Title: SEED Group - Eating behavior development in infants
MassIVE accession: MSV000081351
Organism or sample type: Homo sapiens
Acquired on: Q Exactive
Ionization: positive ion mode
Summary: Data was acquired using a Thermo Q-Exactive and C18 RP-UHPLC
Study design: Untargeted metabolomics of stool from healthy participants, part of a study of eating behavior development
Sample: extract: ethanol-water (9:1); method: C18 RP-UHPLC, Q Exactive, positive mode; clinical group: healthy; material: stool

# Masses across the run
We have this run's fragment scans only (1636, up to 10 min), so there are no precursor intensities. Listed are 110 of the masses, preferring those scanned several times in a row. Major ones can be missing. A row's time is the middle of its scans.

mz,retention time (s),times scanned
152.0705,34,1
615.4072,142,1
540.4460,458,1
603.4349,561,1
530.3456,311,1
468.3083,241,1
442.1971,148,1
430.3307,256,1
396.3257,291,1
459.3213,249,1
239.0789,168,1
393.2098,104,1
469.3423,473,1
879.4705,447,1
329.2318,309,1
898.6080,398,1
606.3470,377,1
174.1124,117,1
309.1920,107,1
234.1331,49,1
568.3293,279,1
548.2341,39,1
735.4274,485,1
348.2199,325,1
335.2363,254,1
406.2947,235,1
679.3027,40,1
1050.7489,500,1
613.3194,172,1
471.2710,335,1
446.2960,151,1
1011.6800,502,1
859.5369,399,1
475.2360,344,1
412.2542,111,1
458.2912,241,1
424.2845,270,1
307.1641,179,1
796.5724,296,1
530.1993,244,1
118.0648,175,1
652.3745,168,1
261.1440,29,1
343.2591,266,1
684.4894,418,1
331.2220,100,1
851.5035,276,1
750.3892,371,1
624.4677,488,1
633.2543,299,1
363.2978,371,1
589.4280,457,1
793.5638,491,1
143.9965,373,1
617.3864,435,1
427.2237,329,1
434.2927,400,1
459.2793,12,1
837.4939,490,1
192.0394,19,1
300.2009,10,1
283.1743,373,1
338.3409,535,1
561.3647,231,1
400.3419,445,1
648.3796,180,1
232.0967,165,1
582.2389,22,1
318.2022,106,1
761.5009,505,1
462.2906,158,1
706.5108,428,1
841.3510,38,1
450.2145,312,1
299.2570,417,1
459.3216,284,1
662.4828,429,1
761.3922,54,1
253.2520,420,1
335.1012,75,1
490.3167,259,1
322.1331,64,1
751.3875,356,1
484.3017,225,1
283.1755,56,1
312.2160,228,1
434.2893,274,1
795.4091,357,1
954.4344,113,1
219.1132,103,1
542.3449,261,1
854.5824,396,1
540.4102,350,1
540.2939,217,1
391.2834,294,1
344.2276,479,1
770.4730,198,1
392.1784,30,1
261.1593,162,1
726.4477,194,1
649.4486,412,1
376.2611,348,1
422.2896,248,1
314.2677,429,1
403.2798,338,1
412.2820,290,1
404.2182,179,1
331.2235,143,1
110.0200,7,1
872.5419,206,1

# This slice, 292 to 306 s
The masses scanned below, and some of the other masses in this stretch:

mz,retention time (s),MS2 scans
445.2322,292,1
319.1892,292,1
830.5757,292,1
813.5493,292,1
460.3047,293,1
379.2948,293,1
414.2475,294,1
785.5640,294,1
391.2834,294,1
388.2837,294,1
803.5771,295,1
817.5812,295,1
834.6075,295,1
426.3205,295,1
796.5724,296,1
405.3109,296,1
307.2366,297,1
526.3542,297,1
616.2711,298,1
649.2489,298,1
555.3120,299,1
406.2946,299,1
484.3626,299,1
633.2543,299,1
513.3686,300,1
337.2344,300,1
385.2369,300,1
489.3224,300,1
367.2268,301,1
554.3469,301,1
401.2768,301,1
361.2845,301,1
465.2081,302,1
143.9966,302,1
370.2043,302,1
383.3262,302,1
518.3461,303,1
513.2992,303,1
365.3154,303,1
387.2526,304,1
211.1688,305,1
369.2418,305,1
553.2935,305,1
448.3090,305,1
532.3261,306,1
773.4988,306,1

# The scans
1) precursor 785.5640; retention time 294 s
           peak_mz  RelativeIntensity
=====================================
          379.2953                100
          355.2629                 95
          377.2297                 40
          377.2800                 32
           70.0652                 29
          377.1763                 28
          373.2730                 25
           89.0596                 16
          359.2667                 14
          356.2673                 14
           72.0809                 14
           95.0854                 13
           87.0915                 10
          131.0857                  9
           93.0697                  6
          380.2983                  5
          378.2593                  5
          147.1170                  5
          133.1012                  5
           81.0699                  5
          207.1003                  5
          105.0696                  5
Low-mass fragments fit 147.1170 C11H15+, 131.0857 C10H11+, 95.0854 C7H11+, 93.0697 C7H9+, 89.0596 C4H9O2+, 87.0915 C4H11N2+, 72.0809 C4H10N+, 70.0652 C4H8N+.

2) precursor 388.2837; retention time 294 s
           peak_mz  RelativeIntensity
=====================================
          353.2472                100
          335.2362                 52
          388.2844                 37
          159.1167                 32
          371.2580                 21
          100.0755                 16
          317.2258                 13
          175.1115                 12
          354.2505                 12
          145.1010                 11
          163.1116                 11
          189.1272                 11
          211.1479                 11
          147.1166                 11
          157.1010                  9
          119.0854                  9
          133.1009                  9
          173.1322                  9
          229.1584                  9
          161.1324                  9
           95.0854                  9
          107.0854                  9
Composition C24H38NO3+; not identified further. Class: Steroids and steroid derivatives.
Fragment ions: 388.2844 C24H38NO3+ (precursor); 371.2580 C24H35O3+ loss of NH3; 353.2472 C24H33O2+ loss of H2O + NH3; 335.2362 C24H31O+ loss of 2 H2O + NH3; 317.2258 C24H29+; 229.1584 C16H21O+; 211.1479 C16H19+; 189.1272 C13H17O+; 175.1115 C12H15O+; 173.1322 C13H17+; 163.1116 C11H15O+; 161.1324 C12H17+; 159.1167 C12H15+; 157.1010 C12H13+; 147.1166 C11H15+; 145.1010 C11H13+; 119.0854 C9H11+; 107.0854 C8H11+; 100.0755 C5H10NO+; 95.0854 C7H11+

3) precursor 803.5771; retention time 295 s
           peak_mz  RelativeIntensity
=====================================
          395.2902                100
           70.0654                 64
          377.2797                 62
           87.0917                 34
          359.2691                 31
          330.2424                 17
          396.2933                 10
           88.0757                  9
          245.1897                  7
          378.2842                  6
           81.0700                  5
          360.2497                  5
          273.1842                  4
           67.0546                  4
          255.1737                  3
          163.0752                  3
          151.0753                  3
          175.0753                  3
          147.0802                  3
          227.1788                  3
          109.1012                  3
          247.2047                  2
Low-mass fragments fit 88.0757 C4H10NO+, 87.0917 C4H11N2+, 70.0654 C4H8N+.

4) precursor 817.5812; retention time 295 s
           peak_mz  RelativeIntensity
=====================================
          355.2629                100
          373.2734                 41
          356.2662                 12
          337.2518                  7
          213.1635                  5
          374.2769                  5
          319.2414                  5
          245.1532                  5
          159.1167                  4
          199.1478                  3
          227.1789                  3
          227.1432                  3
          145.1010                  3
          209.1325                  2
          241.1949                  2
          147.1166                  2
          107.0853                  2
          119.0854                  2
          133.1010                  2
Composition C48H81O10+; not identified further.
Fragment ions: 373.2734 C24H37O3+; 355.2629 C24H35O2+; 337.2518 C24H33O+; 319.2414 C24H31+; 245.1532 C16H21O2+; 213.1635 C16H21+; 159.1167 C12H15+

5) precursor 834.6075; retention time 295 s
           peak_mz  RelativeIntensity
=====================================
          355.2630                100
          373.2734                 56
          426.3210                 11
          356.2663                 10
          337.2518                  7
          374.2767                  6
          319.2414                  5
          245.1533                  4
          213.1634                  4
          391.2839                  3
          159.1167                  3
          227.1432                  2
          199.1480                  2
Composition C48H84NO10+; not identified further.
Fragment ions: 426.3210 C24H44NO5+; 373.2734 C24H37O3+; 355.2630 C24H35O2+; 337.2518 C24H33O+; 319.2414 C24H31+; 245.1533 C16H21O2+; 213.1634 C16H21+

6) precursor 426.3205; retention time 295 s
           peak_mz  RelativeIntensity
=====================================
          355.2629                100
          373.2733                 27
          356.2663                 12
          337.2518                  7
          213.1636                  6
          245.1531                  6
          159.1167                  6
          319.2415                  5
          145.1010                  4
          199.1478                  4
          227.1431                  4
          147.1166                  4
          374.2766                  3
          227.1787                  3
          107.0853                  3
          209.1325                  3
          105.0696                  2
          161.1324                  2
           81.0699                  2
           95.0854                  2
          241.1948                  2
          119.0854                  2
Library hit: cholic acid; C24H40O5; [M+NH4]+; CC(CCC(=O)O)C1CCC2C3C(O)CC4CC(O)CCC4(C)C3CC(O)C12C.
Fragment ions: 373.2733 C24H37O3+ loss of 2 H2O + NH3; 355.2629 C24H35O2+; 337.2518 C24H33O+; 227.1787 C17H23+; 227.1431 C16H19O+; 213.1636 C16H21+; 209.1325 C16H17+; 199.1478 C15H19+; 161.1324 C12H17+; 159.1167 C12H15+; 147.1166 C11H15+; 145.1010 C11H13+; 119.0854 C9H11+; 107.0853 C8H11+; 105.0696 C8H9+; 95.0854 C7H11+; 81.0699 C6H9+

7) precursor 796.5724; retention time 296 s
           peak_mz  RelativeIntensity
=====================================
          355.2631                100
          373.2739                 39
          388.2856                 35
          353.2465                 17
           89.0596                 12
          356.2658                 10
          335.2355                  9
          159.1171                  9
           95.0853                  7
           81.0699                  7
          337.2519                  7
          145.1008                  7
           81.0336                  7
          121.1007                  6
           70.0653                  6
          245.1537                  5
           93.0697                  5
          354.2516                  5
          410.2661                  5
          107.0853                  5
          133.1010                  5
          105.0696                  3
Low-mass fragments fit 159.1171 C12H15+, 145.1008 C11H13+, 121.1007 C9H13+, 95.0853 C7H11+, 93.0697 C7H9+, 89.0596 C4H9O2+, 81.0699 C6H9+, 81.0336 C5H5O+, 70.0653 C4H8N+.

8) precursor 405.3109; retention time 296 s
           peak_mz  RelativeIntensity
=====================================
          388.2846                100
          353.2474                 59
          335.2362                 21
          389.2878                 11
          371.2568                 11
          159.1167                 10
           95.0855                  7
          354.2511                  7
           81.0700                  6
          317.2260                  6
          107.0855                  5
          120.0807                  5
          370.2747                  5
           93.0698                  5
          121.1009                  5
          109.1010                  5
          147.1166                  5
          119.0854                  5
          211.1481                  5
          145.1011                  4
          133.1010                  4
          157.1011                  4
Composition C24H41N2O3+; not identified further.
Fragment ions: 388.2846 C24H38NO3+ loss of NH3; 370.2747 C24H36NO2+ loss of H2O + NH3; 211.1481 C16H19+; 159.1167 C12H15+; 157.1011 C12H13+; 147.1166 C11H15+; 145.1011 C11H13+; 121.1009 C9H13+; 120.0807 C8H10N+; 119.0854 C9H11+; 109.1010 C8H13+; 107.0855 C8H11+; 95.0855 C7H11+; 93.0698 C7H9+; 81.0700 C6H9+

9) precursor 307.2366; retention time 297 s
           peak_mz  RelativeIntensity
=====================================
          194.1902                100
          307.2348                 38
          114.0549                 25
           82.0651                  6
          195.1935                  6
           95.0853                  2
Ranked ion formulas (unconfirmed): C18H31N2O2+, score 0.81. Top candidate: [M+H]+ of C18H30N2O2. If C18H31N2O2+: peaks explained: 194.1902 C13H24N+, 114.0549 C5H8NO2+, 82.0651 C5H8N+.

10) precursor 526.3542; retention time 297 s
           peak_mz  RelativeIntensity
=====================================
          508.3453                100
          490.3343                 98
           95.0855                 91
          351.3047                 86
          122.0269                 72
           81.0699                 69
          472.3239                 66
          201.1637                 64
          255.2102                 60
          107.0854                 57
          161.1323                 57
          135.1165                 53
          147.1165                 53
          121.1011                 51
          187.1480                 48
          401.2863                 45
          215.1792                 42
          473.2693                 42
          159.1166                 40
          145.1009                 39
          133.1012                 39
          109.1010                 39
Likely formula C29H51NO5S ([M+H]+, ion C29H52NO5S+).
Fragment ions: 508.3453 C29H50NO4S+ loss of H2O; 490.3343 C29H48NO3S+ loss of 2 H2O; 472.3239 C29H46NO2S+ loss of 3 H2O; 401.2863 C26H41OS+; 351.3047 C26H39+; 255.2102 C19H27+; 215.1792 C16H23+; 201.1637 C15H21+; 187.1480 C14H19+; 161.1323 C12H17+; 159.1166 C12H15+; 147.1165 C11H15+; 145.1009 C11H13+; 135.1165 C10H15+; 122.0269 C3H8NO2S+; 121.1011 C9H13+; 109.1010 C8H13+; 107.0854 C8H11+; 95.0855 C7H11+; 81.0699 C6H9+

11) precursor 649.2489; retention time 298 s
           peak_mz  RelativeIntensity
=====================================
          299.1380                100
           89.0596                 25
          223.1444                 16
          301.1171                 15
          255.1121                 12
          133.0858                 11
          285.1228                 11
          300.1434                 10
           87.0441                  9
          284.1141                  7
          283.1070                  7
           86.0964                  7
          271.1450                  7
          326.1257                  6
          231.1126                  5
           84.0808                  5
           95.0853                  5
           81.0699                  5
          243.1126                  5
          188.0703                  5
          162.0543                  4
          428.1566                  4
Low-mass fragments fit 95.0853 C7H11+, 89.0596 C4H9O2+, 87.0441 C4H7O2+, 86.0964 C5H12N+, 84.0808 C5H10N+, 81.0699 C6H9+.

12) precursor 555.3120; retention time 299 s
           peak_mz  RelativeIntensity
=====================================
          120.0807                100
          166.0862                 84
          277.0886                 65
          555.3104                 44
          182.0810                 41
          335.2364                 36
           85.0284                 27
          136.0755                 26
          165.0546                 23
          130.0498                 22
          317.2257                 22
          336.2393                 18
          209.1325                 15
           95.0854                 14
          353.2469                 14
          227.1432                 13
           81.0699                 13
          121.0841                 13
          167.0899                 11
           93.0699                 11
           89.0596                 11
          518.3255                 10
Low-mass fragments fit 136.0755 C8H10NO+, 130.0498 C5H8NO3+, 120.0807 C8H10N+, 95.0854 C7H11+, 93.0699 C7H9+, 89.0596 C4H9O2+, 85.0284 C4H5O2+, 81.0699 C6H9+.

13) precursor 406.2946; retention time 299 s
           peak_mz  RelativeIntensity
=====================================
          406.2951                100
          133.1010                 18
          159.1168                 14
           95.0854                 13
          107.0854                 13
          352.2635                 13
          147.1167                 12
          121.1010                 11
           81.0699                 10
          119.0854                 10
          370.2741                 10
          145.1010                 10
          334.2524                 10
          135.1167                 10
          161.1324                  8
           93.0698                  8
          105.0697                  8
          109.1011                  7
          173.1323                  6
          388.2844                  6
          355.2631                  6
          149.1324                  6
Tentatively CC(CCC(=O)O)C1CCC2C3C(=NO)CC4CC(O)CCC4(C)C3CCC12C or a related isomer (C24H39NO4, [M+H]+). Class: Steroids and steroid derivatives.
Fragment ions: 406.2951 C24H40NO4+ (precursor); 388.2844 C24H38NO3+ loss of H2O; 370.2741 C24H36NO2+ loss of 2 H2O; 352.2635 C24H34NO+ loss of 3 H2O; 334.2524 C24H32N+; 173.1323 C13H17+; 161.1324 C12H17+; 159.1168 C12H15+; 149.1324 C11H17+; 147.1167 C11H15+; 145.1010 C11H13+; 135.1167 C10H15+; 121.1010 C9H13+; 119.0854 C9H11+; 109.1011 C8H13+; 107.0854 C8H11+; 105.0697 C8H9+; 95.0854 C7H11+; 93.0698 C7H9+; 81.0699 C6H9+
Structure candidates for C24H39NO4 [M+H]+, most likely first: CC(CCC(=O)O)C1CCC2C3C(=NO)CC4CC(O)CCC4(C)C3CCC12C 28%; CC(CCC(=O)O)C1CCC2C3C(O)CC4CC(=NO)CCC4(C)C3CCC12C (in silico) 4%; not listed 68%

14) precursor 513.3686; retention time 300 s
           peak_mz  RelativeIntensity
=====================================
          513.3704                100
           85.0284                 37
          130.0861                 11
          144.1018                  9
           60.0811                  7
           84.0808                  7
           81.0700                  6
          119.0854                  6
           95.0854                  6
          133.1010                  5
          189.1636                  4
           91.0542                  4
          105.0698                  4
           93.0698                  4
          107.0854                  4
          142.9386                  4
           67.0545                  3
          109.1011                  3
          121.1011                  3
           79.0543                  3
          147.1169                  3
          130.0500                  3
Best ion formula, uncertain: C31H49N2O4+. Another ion of the same compound would help confirm this.
Fragment ions: 513.3704 C31H49N2O4+ (precursor); 189.1636 C14H21+; 147.1169 C11H15+; 144.1018 C7H14NO2+; 130.0861 C6H12NO2+; 130.0500 C5H8NO3+; 121.1011 C9H13+; 119.0854 C9H11+; 109.1011 C8H13+; 107.0854 C8H11+; 105.0698 C8H9+; 95.0854 C7H11+; 93.0698 C7H9+; 91.0542 C7H7+; 85.0284 C4H5O2+; 84.0808 C5H10N+; 81.0700 C6H9+; 79.0543 C6H7+; 67.0545 C5H7+; 60.0811 C3H10N+

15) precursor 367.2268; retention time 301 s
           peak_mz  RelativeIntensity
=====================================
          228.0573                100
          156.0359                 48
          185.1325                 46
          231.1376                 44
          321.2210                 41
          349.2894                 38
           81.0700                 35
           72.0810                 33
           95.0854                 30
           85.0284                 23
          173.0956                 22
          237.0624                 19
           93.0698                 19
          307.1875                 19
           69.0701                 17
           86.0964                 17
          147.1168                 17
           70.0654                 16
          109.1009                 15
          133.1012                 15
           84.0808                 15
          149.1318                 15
Precursor loses CH2O2 to 321.2210. Low-mass fragments fit 149.1318 C11H17+, 147.1168 C11H15+, 109.1009 C8H13+, 95.0854 C7H11+, 93.0698 C7H9+, 86.0964 C5H12N+, 85.0284 C4H5O2+, 84.0808 C5H10N+, 81.0700 C6H9+, 72.0810 C4H10N+, 70.0654 C4H8N+, 69.0701 C5H9+.

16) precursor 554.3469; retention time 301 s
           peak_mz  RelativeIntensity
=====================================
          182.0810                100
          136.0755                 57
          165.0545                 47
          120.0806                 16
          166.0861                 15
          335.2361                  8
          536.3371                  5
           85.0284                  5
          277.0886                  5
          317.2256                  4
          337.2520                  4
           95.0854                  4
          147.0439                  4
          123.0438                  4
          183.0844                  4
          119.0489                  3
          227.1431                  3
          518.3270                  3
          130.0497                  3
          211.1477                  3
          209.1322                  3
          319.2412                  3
Composition C33H48NO6+; not identified further.
Fragment ions: 536.3371 C33H46NO5+ loss of H2O; 337.2520 C24H33O+; 335.2361 C24H31O+; 317.2256 C24H29+; 182.0810 C9H12NO3+; 166.0861 C9H12NO2+; 165.0545 C9H9O3+; 136.0755 C8H10NO+; 120.0806 C8H10N+; 85.0284 C4H5O2+

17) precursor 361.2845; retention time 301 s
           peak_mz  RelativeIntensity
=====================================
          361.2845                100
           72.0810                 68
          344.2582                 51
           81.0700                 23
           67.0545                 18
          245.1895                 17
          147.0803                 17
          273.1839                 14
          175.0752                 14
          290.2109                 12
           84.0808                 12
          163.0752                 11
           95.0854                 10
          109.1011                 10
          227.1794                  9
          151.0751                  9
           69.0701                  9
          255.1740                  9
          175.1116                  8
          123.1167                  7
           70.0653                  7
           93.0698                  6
Composition C22H37N2O2+; not identified further.
Fragment ions: 361.2845 C22H37N2O2+ (precursor); 344.2582 C22H34NO2+ loss of NH3; 290.2109 C18H28NO2+ loss of C4H9N; 273.1839 C18H25O2+ loss of C4H12N2; 245.1895 C17H25O+; 227.1794 C17H23+; 175.1116 C12H15O+; 175.0752 C11H11O2+; 163.0752 C10H11O2+; 151.0751 C9H11O2+; 147.0803 C10H11O+; 123.1167 C9H15+; 109.1011 C8H13+; 95.0854 C7H11+; 93.0698 C7H9+; 84.0808 C5H10N+; 81.0700 C6H9+; 72.0810 C4H10N+; 70.0653 C4H8N+; 69.0701 C5H9+; 67.0545 C5H7+

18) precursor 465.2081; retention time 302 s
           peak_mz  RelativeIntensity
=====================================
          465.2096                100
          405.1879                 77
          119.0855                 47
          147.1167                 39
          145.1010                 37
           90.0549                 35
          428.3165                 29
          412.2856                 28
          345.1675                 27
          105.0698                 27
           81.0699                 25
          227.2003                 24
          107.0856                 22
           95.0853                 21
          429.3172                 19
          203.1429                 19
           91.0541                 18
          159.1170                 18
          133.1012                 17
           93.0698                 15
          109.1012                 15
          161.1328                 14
Ranked ion formulas (unconfirmed): C19H33N2O11+, score 0.23. Precursor loses C2H4O2 to 405.1879. Low-mass fragments fit 161.1328 C12H17+, 159.1170 C12H15+, 147.1167 C11H15+, 145.1010 C11H13+, 119.0855 C9H11+, 109.1012 C8H13+, 107.0856 C8H11+, 105.0698 C8H9+, 95.0853 C7H11+, 93.0698 C7H9+, 91.0541 C7H7+, 90.0549 C3H8NO2+, 81.0699 C6H9+.

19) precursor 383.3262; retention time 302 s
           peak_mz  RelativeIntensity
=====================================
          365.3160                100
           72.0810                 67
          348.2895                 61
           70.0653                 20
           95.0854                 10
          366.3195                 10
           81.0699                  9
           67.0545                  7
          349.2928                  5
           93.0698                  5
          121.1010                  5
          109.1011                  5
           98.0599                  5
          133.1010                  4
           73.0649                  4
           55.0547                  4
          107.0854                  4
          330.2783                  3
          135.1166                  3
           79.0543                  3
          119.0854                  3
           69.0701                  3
Likely formula C22H42N2O3 ([M+H]+, ion C22H43N2O3+).
Fragment ions: 365.3160 C22H41N2O2+ loss of H2O; 348.2895 C22H38NO2+ loss of H2O + NH3; 121.1010 C9H13+; 109.1011 C8H13+; 98.0599 C5H8NO+; 95.0854 C7H11+; 93.0698 C7H9+; 81.0699 C6H9+; 73.0649 C4H9O+; 72.0810 C4H10N+; 70.0653 C4H8N+; 67.0545 C5H7+

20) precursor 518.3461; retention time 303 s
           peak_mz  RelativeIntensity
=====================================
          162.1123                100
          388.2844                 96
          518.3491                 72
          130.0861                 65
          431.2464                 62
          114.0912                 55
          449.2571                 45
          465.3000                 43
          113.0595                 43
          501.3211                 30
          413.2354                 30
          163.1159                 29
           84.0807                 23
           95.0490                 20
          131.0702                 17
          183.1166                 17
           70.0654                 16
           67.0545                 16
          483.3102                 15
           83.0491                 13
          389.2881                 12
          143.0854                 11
Best ion formula, uncertain: C30H48NO6+.
Fragment ions: 518.3491 C30H48NO6+ (precursor); 501.3211 C30H45O6+ loss of NH3; 483.3102 C30H43O5+ loss of H2O + NH3; 465.3000 C30H41O4+ loss of 2 H2O + NH3; 388.2844 C24H38NO3+; 183.1166 C14H15+; 162.1123 C7H16NO3+; 143.0854 C11H11+; 131.0702 C6H11O3+; 130.0861 C6H12NO2+; 114.0912 C6H12NO+; 113.0595 C6H9O2+; 95.0490 C6H7O+; 84.0807 C5H10N+; 83.0491 C5H7O+; 70.0654 C4H8N+; 67.0545 C5H7+

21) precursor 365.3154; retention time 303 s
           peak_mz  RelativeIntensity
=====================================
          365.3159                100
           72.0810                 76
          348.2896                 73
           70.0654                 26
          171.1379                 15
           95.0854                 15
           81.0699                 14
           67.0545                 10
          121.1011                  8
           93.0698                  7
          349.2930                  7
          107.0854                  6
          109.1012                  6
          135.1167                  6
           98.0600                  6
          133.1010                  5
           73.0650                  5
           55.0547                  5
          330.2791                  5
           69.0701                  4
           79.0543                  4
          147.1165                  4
Comes out with scan 19, and together they fit one molecule, C22H42N2O3, as [M+H]+ there and [M+H-H2O]+ here. So this ion is probably C22H41N2O2+.
Fragment ions: 365.3159 C22H41N2O2+ (precursor); 348.2896 C22H38NO2+ loss of NH3; 330.2791 C22H36NO+ loss of H2O + NH3; 171.1379 C10H19O2+; 147.1165 C11H15+; 135.1167 C10H15+; 121.1011 C9H13+; 109.1012 C8H13+; 107.0854 C8H11+; 98.0600 C5H8NO+; 95.0854 C7H11+; 93.0698 C7H9+; 81.0699 C6H9+; 79.0543 C6H7+; 73.0650 C4H9O+; 72.0810 C4H10N+; 70.0654 C4H8N+; 69.0701 C5H9+; 67.0545 C5H7+; 55.0547 C4H7+

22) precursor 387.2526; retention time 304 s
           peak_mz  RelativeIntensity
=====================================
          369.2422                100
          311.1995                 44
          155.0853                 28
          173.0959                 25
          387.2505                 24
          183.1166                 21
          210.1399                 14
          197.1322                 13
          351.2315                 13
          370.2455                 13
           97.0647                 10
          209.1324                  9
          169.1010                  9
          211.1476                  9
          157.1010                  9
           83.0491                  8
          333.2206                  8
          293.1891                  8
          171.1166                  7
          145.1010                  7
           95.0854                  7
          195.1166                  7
Composition C24H35O4+; not identified further. Class: Steroids and steroid derivatives.
Fragment ions: 387.2505 C24H35O4+ (precursor); 369.2422 C24H33O3+ loss of H2O; 351.2315 C24H31O2+ loss of 2 H2O; 333.2206 C24H29O+ loss of 3 H2O; 311.1995 C21H27O2+ loss of C3H8O2; 293.1891 C21H25O+; 211.1476 C16H19+; 210.1399 C16H18+•; 209.1324 C16H17+; 197.1322 C15H17+; 195.1166 C15H15+; 183.1166 C14H15+; 173.0959 C12H13O+; 171.1166 C13H15+; 169.1010 C13H13+; 157.1010 C12H13+; 155.0853 C12H11+; 145.1010 C11H13+; 97.0647 C6H9O+; 95.0854 C7H11+; 83.0491 C5H7O+

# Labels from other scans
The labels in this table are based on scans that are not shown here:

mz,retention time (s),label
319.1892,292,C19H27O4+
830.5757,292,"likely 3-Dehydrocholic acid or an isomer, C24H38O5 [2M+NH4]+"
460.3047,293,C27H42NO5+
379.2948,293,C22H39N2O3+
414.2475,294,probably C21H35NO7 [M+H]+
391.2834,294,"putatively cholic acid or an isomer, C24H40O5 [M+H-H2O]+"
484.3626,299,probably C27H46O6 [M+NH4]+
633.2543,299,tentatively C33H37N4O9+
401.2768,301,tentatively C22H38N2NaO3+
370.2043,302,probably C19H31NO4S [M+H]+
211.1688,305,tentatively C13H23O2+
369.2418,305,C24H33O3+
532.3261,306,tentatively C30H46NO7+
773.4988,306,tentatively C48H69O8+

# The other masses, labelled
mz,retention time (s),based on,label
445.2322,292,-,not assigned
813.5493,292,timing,probably [2M+H]+ of the molecule that gives 830.5757 (likely 3-Dehydrocholic acid or an isomer)
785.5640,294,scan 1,not assigned
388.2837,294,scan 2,C24H38NO3+
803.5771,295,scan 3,not assigned
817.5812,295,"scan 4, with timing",probably [2M+H]+ of the molecule that gives 426.3205 (putatively cholic acid)
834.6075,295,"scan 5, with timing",probably [2M+NH4]+ of the molecule that gives 426.3205 (putatively cholic acid)
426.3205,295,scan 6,"putatively cholic acid, C24H40O5 [M+NH4]+"
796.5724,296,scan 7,not assigned
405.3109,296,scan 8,C24H41N2O3+
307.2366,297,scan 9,not assigned
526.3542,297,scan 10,probably C29H51NO5S [M+H]+
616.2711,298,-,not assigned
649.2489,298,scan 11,not assigned
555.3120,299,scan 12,not assigned
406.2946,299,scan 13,"tentatively CC(CCC(=O)O)C1CCC2C3C(=NO)CC4CC(O)CCC4(C)C3CCC12C or an isomer, C24H39NO4 [M+H]+"
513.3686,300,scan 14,tentatively C31H49N2O4+
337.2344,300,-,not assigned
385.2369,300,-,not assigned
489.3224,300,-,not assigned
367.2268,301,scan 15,not assigned
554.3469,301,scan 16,C33H48NO6+
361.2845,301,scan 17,C22H37N2O2+
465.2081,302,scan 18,not assigned
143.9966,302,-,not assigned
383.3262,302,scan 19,probably C22H42N2O3 [M+H]+
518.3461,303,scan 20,tentatively C30H48NO6+
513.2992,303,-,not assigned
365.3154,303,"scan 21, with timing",probably [M+H-H2O]+ of the molecule that gives 383.3262 (C22H42N2O3)
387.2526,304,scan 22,C24H35O4+
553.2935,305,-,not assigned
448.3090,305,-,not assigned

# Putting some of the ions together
- At 292 s, 2 masses probably come from one molecule, likely 3-Dehydrocholic acid or an isomer (C24H38O5): 830.5757 [2M+NH4]+ and 813.5493 [2M+H]+.
- At 295 s, 3 masses probably come from one molecule, putatively cholic acid (C24H40O5): 426.3205 [M+NH4]+, 817.5812 [2M+H]+ and 834.6075 [2M+NH4]+.
- At 302 s, 2 masses probably come from one molecule, C22H42N2O3: 383.3262 [M+H]+ and 365.3154 [M+H-H2O]+.